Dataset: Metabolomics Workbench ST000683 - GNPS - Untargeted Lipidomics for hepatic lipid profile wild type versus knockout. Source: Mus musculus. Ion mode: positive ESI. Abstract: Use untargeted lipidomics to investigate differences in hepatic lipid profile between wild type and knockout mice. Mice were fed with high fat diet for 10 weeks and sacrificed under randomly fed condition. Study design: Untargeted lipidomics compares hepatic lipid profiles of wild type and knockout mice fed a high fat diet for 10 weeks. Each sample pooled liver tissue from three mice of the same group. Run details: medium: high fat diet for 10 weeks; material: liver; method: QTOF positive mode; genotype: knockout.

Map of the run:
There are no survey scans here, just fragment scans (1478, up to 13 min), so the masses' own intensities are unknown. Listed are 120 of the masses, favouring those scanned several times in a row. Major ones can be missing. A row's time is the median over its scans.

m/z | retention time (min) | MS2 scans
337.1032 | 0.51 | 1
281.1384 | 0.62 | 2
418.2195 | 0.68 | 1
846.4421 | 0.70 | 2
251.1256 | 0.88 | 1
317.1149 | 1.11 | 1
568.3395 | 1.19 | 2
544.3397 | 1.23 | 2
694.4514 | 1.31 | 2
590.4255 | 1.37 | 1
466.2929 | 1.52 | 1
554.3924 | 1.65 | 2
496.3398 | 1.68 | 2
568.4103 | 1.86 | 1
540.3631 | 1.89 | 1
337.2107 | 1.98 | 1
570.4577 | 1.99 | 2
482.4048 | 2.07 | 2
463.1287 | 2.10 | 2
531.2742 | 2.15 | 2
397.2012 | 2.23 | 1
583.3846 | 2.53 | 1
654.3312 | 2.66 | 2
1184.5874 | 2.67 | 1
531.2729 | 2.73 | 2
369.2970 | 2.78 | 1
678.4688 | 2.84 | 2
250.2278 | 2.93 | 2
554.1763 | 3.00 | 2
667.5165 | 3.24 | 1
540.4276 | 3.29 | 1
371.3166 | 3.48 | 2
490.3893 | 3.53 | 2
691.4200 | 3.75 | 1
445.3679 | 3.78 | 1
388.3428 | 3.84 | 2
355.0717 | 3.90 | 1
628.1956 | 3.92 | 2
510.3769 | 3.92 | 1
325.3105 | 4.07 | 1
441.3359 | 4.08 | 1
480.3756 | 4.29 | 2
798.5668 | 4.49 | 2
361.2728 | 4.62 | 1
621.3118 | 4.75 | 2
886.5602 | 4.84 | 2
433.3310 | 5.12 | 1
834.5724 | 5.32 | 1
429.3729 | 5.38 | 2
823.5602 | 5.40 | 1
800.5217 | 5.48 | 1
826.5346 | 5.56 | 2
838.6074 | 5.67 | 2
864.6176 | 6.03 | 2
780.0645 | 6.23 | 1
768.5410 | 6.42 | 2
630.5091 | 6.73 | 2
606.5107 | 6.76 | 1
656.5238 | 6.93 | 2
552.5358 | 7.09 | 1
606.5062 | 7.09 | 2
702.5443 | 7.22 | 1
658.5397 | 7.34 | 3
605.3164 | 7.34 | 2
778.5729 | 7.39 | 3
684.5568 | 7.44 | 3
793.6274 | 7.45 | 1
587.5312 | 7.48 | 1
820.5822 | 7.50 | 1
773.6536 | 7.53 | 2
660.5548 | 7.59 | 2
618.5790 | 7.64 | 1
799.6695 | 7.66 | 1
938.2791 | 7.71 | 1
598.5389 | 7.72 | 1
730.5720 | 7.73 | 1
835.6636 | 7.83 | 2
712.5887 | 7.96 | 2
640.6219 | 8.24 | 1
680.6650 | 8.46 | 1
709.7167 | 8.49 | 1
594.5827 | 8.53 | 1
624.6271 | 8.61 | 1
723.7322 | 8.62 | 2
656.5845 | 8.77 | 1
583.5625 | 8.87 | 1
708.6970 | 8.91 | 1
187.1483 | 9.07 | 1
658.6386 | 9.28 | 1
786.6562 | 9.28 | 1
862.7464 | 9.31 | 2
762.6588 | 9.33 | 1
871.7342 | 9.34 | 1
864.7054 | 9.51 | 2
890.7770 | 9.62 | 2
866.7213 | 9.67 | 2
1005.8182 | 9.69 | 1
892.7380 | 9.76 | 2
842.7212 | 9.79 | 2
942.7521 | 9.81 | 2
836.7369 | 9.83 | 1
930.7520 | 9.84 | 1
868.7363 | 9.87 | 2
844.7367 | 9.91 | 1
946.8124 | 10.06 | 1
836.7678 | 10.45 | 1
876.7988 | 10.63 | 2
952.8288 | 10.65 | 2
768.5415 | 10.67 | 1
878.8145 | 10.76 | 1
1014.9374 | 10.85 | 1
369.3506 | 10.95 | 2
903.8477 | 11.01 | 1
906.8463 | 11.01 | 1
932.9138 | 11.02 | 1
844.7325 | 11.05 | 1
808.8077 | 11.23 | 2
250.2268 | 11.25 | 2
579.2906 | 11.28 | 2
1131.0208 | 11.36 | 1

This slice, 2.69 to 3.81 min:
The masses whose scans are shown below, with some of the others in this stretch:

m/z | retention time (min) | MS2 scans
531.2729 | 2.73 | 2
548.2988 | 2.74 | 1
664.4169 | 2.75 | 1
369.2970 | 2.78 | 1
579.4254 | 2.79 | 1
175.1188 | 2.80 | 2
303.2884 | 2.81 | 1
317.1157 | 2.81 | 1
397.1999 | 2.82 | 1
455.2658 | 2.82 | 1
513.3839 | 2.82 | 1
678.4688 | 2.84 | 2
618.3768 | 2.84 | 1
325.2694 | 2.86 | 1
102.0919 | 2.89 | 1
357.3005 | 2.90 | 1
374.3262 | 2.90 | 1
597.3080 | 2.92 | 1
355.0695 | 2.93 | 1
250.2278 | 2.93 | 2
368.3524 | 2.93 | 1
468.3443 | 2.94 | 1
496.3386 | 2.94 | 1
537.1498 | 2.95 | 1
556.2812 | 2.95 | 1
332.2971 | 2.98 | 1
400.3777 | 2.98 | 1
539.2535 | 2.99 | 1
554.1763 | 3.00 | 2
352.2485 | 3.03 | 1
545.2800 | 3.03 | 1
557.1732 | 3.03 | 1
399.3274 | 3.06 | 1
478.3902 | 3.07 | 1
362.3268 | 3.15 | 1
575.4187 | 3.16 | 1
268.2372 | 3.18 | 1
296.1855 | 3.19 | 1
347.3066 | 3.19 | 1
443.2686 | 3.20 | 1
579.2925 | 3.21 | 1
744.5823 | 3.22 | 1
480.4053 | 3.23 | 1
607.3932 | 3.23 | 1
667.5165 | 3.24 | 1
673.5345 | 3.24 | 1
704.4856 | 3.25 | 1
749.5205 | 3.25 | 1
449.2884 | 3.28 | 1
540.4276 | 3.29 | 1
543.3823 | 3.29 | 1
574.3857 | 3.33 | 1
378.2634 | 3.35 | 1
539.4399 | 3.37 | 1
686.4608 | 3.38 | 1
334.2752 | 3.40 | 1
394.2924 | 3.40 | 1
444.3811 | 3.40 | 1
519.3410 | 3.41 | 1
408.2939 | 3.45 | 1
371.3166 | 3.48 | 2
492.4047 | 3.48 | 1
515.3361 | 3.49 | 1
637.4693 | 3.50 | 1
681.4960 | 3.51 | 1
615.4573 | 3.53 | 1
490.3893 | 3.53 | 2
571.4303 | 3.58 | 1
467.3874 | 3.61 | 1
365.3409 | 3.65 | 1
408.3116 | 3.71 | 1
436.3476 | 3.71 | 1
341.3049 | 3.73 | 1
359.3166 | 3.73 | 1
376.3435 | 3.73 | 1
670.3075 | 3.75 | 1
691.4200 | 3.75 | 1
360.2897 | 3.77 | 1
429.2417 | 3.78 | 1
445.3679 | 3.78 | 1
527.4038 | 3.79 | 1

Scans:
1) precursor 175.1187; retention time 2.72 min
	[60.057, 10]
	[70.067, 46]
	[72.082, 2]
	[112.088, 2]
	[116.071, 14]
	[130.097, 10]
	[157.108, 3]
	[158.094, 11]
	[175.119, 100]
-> C6H14N4O2, seen as [M+H]+. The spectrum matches Arginine, N(CCCC(N)C(=O)O)C(=N)N (MSI level 2). Compound class: Organic acids and derivatives / Carboxylic acids and derivatives.
Fragment ions:
72.082 C4H10N+
112.088 C5H10N3+ (loss of CH5NO2)
116.071 C5H10NO2+ (*CCCC(N)C(=O)O)
130.097 C5H12N3O+ (loss of CH3NO)
157.108 C6H13N4O+ (loss of H2O)
158.094 C6H12N3O2+ (loss of NH3)
175.119 C6H15N4O2+ (precursor)

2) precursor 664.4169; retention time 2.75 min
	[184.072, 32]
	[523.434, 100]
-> Tentative composition C33H63NO10P+. Estimated probability 0.60.
Fragment ions:
184.072 C5H15NO4P+
523.434 C32H59O5+

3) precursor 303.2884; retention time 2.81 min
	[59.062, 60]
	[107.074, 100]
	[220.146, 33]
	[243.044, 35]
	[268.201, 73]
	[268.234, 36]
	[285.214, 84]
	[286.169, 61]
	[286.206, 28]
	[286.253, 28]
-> Tentative composition C18H39O3+. Another ion of the same compound would help confirm this.

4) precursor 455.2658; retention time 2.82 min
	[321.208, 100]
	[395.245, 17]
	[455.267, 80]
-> Mass differences fit C2H4O2 to 395.245. Candidate ion formulas, none certain: C25H35N4O4+ 0.09.

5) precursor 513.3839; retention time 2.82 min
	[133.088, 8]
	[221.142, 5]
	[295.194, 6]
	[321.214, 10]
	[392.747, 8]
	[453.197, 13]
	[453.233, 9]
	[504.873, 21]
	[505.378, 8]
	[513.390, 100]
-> No annotation.

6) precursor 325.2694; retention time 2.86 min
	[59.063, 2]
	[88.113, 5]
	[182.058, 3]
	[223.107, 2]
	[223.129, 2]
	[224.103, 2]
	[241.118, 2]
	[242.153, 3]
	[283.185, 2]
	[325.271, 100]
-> Fragments with one fitting formula: 88.113 C5H14N+.

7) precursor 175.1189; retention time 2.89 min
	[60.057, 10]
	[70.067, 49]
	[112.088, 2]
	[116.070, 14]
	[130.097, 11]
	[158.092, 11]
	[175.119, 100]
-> C6H14N4O2, seen as [M+H]+. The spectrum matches Arginine, C(=O)(O)C(N)CCCNC(=N)N (MSI level 2). Belongs to Organic acids and derivatives / Carboxylic acids and derivatives.
Fragment ions:
112.088 C5H10N3+ (loss of CH5NO2)
116.070 C5H10NO2+ (*CCCC(N)C(=O)O)
130.097 C5H12N3O+ (loss of CH3NO)
158.092 C6H12N3O2+ (loss of NH3)
175.119 C6H15N4O2+ (precursor)

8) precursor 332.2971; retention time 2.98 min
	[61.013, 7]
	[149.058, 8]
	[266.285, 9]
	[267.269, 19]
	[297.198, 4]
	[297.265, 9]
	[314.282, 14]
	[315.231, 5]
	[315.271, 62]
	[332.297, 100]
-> Tentative composition C22H38NO+. This scan alone may not settle the call. Estimated probability 0.70.
Fragment ions:
266.285 C18H36N+ (loss of C4H2O)
267.269 C18H35O+ (loss of C4H3N)
314.282 C22H36N+ (loss of H2O)
315.271 C22H35O+ (loss of NH3)
332.297 C22H38NO+ (precursor)

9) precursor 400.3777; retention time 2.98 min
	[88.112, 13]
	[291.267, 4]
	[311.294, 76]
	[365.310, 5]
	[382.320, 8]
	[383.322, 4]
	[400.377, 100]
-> Candidate ion formulas, none certain: C24H50NO3+ 0.66. Top candidate: [M+H]+ of C24H49NO3. Under C24H50NO3+: assigned product ions: 311.294 C20H39O2+, 88.112 C5H14N+.

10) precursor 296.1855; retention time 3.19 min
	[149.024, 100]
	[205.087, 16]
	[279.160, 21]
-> Likely Dibutyl phthalate, CCCCOC(=O)c1ccccc1C(=O)OCCCC or a close isomer (C16H22O4, [M+NH4]+). Estimated probability 0.90. Class: Benzene and substituted derivatives.
Fragment ions:
149.024 C8H5O3+
279.160 C16H23O4+ (loss of NH3)
Candidates for C16H22O4 [M+NH4]+, with the chance of each:
Dibutyl phthalate, CCCCOC(=O)c1ccccc1C(=O)OCCCC (0.45)
Diisobutyl phthalate, CC(C)COC(=O)c1ccccc1C(=O)OCC(C)C (0.03)
none of these (0.52)

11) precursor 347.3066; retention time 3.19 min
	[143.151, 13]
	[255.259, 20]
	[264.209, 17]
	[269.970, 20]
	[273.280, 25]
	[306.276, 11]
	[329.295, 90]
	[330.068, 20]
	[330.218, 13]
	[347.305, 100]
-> Tentative composition C20H41O4+. What was isolated is the M+2 isotope of that ion.

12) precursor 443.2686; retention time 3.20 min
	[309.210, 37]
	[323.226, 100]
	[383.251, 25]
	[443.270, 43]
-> Mass differences fit C2H4O2 to 383.251. Candidate ion formulas, none certain: C29H35N2O2+ 0.26.

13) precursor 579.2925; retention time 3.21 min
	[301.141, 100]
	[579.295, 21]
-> Appears at about the same time as scan 10, and the two masses fit one molecule, C16H22O4, as [M+NH4]+ there and [2M+Na]+ here. That would make the ion C32H44NaO8+.

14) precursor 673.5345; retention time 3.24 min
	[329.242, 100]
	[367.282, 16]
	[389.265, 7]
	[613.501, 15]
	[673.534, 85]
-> Candidate ion formulas, none certain: C37H73N2O8+ 0.18.

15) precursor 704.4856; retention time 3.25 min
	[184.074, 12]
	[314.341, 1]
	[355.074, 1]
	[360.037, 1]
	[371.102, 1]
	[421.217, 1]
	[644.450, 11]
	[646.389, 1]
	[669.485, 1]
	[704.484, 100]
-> Probably PS O-31:2, C37H70NO9P, as [M+H]+. Estimated probability 0.73.
Fragment ions:
184.074 C5H15NO4P+
314.341 C20H44NO+
704.484 C37H71NO9P+ (precursor)

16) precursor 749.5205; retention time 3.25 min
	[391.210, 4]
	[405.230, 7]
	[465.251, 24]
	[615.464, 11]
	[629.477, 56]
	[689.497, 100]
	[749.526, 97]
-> Mass differences fit C2H4O2 to 689.497. Candidate ion formulas, none certain: C42H74N2O7P+ 0.08.

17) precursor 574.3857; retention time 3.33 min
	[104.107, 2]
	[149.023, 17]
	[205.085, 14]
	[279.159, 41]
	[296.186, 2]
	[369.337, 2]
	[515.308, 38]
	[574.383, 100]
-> C28H58NNaO7P+; most likely C28H58NO7P as [M+Na]+. No structure assigned. Estimated probability 0.77. Class: Glycerophospholipids.
Fragment ions:
104.107 C5H14NO+
149.023 C8H5O3+
279.159 C16H23O4+
369.337 C23H45O3+
515.308 C25H49NaO7P+ (loss of C3H9N)
574.383 C28H58NNaO7P+ (precursor)

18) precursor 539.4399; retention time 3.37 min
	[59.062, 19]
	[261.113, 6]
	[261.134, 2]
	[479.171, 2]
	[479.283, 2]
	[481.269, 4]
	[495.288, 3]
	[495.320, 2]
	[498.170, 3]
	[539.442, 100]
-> Composition C31H59N2O5+; not identified further. Another ion of the same compound would help confirm this.

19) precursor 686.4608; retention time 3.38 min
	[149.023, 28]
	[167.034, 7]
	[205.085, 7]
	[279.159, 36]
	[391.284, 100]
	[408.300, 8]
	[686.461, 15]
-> Tentative composition C40H64NO8+. Another ion of the same compound would help confirm this. Estimated probability 0.78.
Fragment ions:
149.023 C8H5O3+
167.034 C8H7O4+
205.085 C12H13O3+
279.159 C16H23O4+
391.284 C24H39O4+
686.461 C40H64NO8+ (precursor)

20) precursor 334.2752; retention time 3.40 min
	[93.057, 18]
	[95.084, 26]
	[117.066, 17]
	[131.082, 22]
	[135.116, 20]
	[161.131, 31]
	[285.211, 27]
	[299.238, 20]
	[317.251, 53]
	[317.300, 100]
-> Mass differences fit NH3 to 317.251, H2O + NH3 to 299.238.

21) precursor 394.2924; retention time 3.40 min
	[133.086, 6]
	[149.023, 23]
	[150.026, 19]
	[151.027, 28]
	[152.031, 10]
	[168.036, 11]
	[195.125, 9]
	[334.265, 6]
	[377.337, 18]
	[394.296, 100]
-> No confident match or formula.

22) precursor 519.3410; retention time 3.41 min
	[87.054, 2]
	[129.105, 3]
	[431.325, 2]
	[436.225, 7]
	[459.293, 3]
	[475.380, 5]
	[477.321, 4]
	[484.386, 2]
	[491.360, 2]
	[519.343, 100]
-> Tentative composition C29H52KO5+. Another ion of the same compound would help confirm this.

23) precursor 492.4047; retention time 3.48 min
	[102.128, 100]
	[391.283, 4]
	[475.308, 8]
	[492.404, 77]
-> Candidate ion formulas, none certain: C30H54NO4+ 0.52. Top candidate: [M+H]+ of C30H53NO4. Under C30H54NO4+: fragment formulas: 391.283 C24H39O4+, 102.128 C6H16N+.

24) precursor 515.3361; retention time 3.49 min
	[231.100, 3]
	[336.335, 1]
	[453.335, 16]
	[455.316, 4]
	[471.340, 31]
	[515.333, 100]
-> Tentative composition C29H48NaO6+. This scan alone may not settle the call.

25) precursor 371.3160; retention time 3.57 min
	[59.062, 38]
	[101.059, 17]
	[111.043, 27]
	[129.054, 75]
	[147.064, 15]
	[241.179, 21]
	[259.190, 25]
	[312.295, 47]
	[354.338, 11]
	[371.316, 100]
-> C22H43O4+; most likely C22H42O4 as [M+H]+. No structure assigned. Estimated probability 0.85. Class: Fatty Acyls. This scan alone may not settle the call.
Fragment ions:
101.059 C5H9O2+
129.054 C6H9O3+
147.064 C6H11O4+
241.179 C14H25O3+
259.190 C14H27O4+
371.316 C22H43O4+ (precursor)
Candidates for C22H42O4 [M+H]+, with the chance of each:
Dioctyl adipate, CCCCCCCCOC(=O)CCCCC(=O)OCCCCCCCC (0.29)
Di(2-ethylhexyl) adipate, CCCCC(CC)COC(=O)CCCCC(=O)OCC(CC)CCCC (0.17)
none of these (0.54)

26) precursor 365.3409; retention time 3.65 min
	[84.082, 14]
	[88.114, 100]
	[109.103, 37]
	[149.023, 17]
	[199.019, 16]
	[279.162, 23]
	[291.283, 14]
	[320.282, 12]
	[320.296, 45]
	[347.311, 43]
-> Mass differences fit C2H7N to 320.282.

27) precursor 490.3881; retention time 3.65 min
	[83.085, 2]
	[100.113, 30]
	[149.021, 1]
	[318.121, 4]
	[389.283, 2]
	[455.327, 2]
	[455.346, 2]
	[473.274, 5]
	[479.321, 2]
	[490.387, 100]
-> C30H52NO4+; most likely C30H51NO4 as [M+H]+. No structure assigned. This scan alone may not settle the call. Estimated probability 0.81.
Fragment ions:
83.085 C6H11+
100.113 C6H14N+
490.387 C30H52NO4+ (precursor)

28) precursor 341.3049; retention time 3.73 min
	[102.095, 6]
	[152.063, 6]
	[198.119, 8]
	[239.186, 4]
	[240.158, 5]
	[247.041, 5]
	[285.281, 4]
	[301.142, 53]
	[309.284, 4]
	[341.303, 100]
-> Composition C21H41O3+; not identified further. Another ion of the same compound would help confirm this.

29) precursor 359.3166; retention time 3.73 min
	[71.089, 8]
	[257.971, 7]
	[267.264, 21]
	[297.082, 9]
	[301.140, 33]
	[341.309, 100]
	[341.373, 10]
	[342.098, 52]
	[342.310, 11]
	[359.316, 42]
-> Composition C21H43O4+; not identified further.

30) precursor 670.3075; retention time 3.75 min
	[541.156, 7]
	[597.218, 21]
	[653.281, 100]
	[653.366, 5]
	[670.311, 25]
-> Mass differences fit NH3 to 653.281. Candidate ion formulas, none certain: C32H48NO14+ 0.40.

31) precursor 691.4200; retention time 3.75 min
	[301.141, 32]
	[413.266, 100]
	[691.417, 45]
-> Tentative composition C40H60NaO8+. This scan alone may not settle the call. Estimated probability 0.85.
Fragment ions:
301.141 C16H22NaO4+
691.417 C40H60NaO8+ (precursor)

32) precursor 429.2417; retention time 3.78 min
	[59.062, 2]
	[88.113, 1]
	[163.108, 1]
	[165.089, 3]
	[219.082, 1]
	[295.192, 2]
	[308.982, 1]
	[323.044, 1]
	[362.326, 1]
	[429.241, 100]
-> Tentative composition C24H38KO4+. Another ion of the same compound would help confirm this.

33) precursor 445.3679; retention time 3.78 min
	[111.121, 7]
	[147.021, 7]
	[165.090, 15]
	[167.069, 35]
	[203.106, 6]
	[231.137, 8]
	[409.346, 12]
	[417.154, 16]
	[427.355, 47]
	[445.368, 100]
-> Tentative composition C29H49O3+. Estimated probability 0.89.
Fragment ions:
165.090 C10H13O2+
167.069 C9H11O3+
203.106 C13H15O2+
231.137 C15H19O2+
409.346 C29H45O+ (loss of 2 H2O)
427.355 C29H47O2+ (loss of H2O)
445.368 C29H49O3+ (precursor)

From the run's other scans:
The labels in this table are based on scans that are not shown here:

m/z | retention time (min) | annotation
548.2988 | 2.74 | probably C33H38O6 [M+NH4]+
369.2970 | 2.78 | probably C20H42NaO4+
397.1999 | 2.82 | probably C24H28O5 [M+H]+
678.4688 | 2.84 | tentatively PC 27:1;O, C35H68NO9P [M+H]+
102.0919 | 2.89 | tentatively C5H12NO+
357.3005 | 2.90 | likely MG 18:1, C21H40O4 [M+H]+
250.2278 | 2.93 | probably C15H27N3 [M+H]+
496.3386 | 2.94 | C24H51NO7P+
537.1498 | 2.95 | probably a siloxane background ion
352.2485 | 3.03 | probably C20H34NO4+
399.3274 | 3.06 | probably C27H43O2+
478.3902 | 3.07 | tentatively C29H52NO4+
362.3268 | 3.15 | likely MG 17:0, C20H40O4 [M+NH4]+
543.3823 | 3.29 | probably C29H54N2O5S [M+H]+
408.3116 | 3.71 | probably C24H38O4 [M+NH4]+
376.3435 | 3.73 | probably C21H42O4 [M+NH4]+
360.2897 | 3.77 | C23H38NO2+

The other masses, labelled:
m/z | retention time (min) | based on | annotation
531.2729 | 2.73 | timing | probably [M+H]+ of the molecule that gives 548.2988 (C33H38O6)
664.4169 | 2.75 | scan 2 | tentatively C33H63NO10P+
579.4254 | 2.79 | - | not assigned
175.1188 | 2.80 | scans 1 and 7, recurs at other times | putatively Arginine, C6H14N4O2 [M+H]+ (perhaps background, or a peak's tail)
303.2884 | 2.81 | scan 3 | tentatively C18H39O3+
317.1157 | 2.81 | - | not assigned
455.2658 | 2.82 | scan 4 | not assigned
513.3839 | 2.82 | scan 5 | not assigned
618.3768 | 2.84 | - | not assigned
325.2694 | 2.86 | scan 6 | not assigned
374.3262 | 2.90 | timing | probably [M+NH4]+ of the molecule that gives 357.3005 (likely MG 18:1)
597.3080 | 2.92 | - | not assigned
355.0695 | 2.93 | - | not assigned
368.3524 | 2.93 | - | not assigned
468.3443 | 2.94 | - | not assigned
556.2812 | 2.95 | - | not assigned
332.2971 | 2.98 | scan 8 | tentatively C22H38NO+
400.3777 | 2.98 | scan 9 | not assigned
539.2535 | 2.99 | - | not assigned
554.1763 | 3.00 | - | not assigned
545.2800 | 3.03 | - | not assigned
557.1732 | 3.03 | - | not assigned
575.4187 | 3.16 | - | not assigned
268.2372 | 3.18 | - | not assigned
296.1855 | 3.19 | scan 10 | likely Dibutyl phthalate or an isomer, C16H22O4 [M+NH4]+, usually a lab contaminant
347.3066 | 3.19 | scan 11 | perhaps an isotope peak of C20H41O4+
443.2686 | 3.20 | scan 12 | not assigned
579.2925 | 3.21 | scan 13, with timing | probably [2M+Na]+ of the molecule that gives 296.1855 (likely Dibutyl phthalate or an isomer), usually a lab contaminant
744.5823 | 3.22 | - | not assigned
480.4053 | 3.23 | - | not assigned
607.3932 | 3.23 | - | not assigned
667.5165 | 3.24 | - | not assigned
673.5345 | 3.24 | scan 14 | not assigned
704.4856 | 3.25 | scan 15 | likely PS O-31:2, C37H70NO9P [M+H]+
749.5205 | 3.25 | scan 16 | not assigned
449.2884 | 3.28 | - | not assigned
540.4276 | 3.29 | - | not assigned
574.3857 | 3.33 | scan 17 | probably C28H58NO7P [M+Na]+
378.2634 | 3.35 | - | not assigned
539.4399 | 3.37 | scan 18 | probably C31H59N2O5+
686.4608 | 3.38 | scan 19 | tentatively C40H64NO8+
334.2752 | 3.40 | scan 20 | not assigned
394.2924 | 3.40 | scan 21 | not assigned
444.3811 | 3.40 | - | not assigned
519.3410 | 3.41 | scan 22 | tentatively C29H52KO5+
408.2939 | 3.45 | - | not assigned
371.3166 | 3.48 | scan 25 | probably C22H42O4 [M+H]+
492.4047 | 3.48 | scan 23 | not assigned
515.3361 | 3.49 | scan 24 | tentatively C29H48NaO6+
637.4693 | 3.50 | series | probably a PEG-type polymer or detergent, one of a series 44.026 Da apart in neutral mass
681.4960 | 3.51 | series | probably a PEG-type polymer or detergent, one of a series 44.026 Da apart in neutral mass
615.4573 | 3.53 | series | probably a PEG-type polymer or detergent, one of a series 44.026 Da apart in neutral mass
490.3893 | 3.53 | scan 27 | probably C30H51NO4 [M+H]+
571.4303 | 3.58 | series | probably a PEG-type polymer or detergent, one of a series 44.026 Da apart in neutral mass
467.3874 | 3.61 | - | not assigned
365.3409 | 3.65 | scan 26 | not assigned
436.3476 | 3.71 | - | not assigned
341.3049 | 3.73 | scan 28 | probably C21H41O3+
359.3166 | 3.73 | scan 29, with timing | probably [M+H]+ of the molecule that gives 376.3435 (C21H42O4)
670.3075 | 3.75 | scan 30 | not assigned
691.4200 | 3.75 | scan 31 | tentatively C40H60NaO8+
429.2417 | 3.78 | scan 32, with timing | probably [M+K]+ of the molecule that gives 408.3116 (C24H38O4)
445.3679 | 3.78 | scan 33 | tentatively C29H49O3+
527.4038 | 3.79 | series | probably a PEG-type polymer or detergent, one of a series 44.026 Da apart in neutral mass

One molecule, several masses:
- At 2.74 min, 2 masses probably come from one molecule, C33H38O6: 548.2988 [M+NH4]+ and 531.2729 [M+H]+.
- At 2.90 min, 2 masses probably come from one molecule, likely MG 18:1 (C21H40O4): 357.3005 [M+H]+ and 374.3262 [M+NH4]+.
- At 3.19 min, 2 masses probably come from one molecule, likely Dibutyl phthalate or an isomer (C16H22O4), usually a lab contaminant: 296.1855 [M+NH4]+ and 579.2925 [2M+Na]+.
- At 3.71 min, 2 masses probably come from one molecule, C24H38O4: 408.3116 [M+NH4]+ and 429.2417 [M+K]+.
- At 3.73 min, 2 masses probably come from one molecule, C21H42O4: 376.3435 [M+NH4]+ and 359.3166 [M+H]+.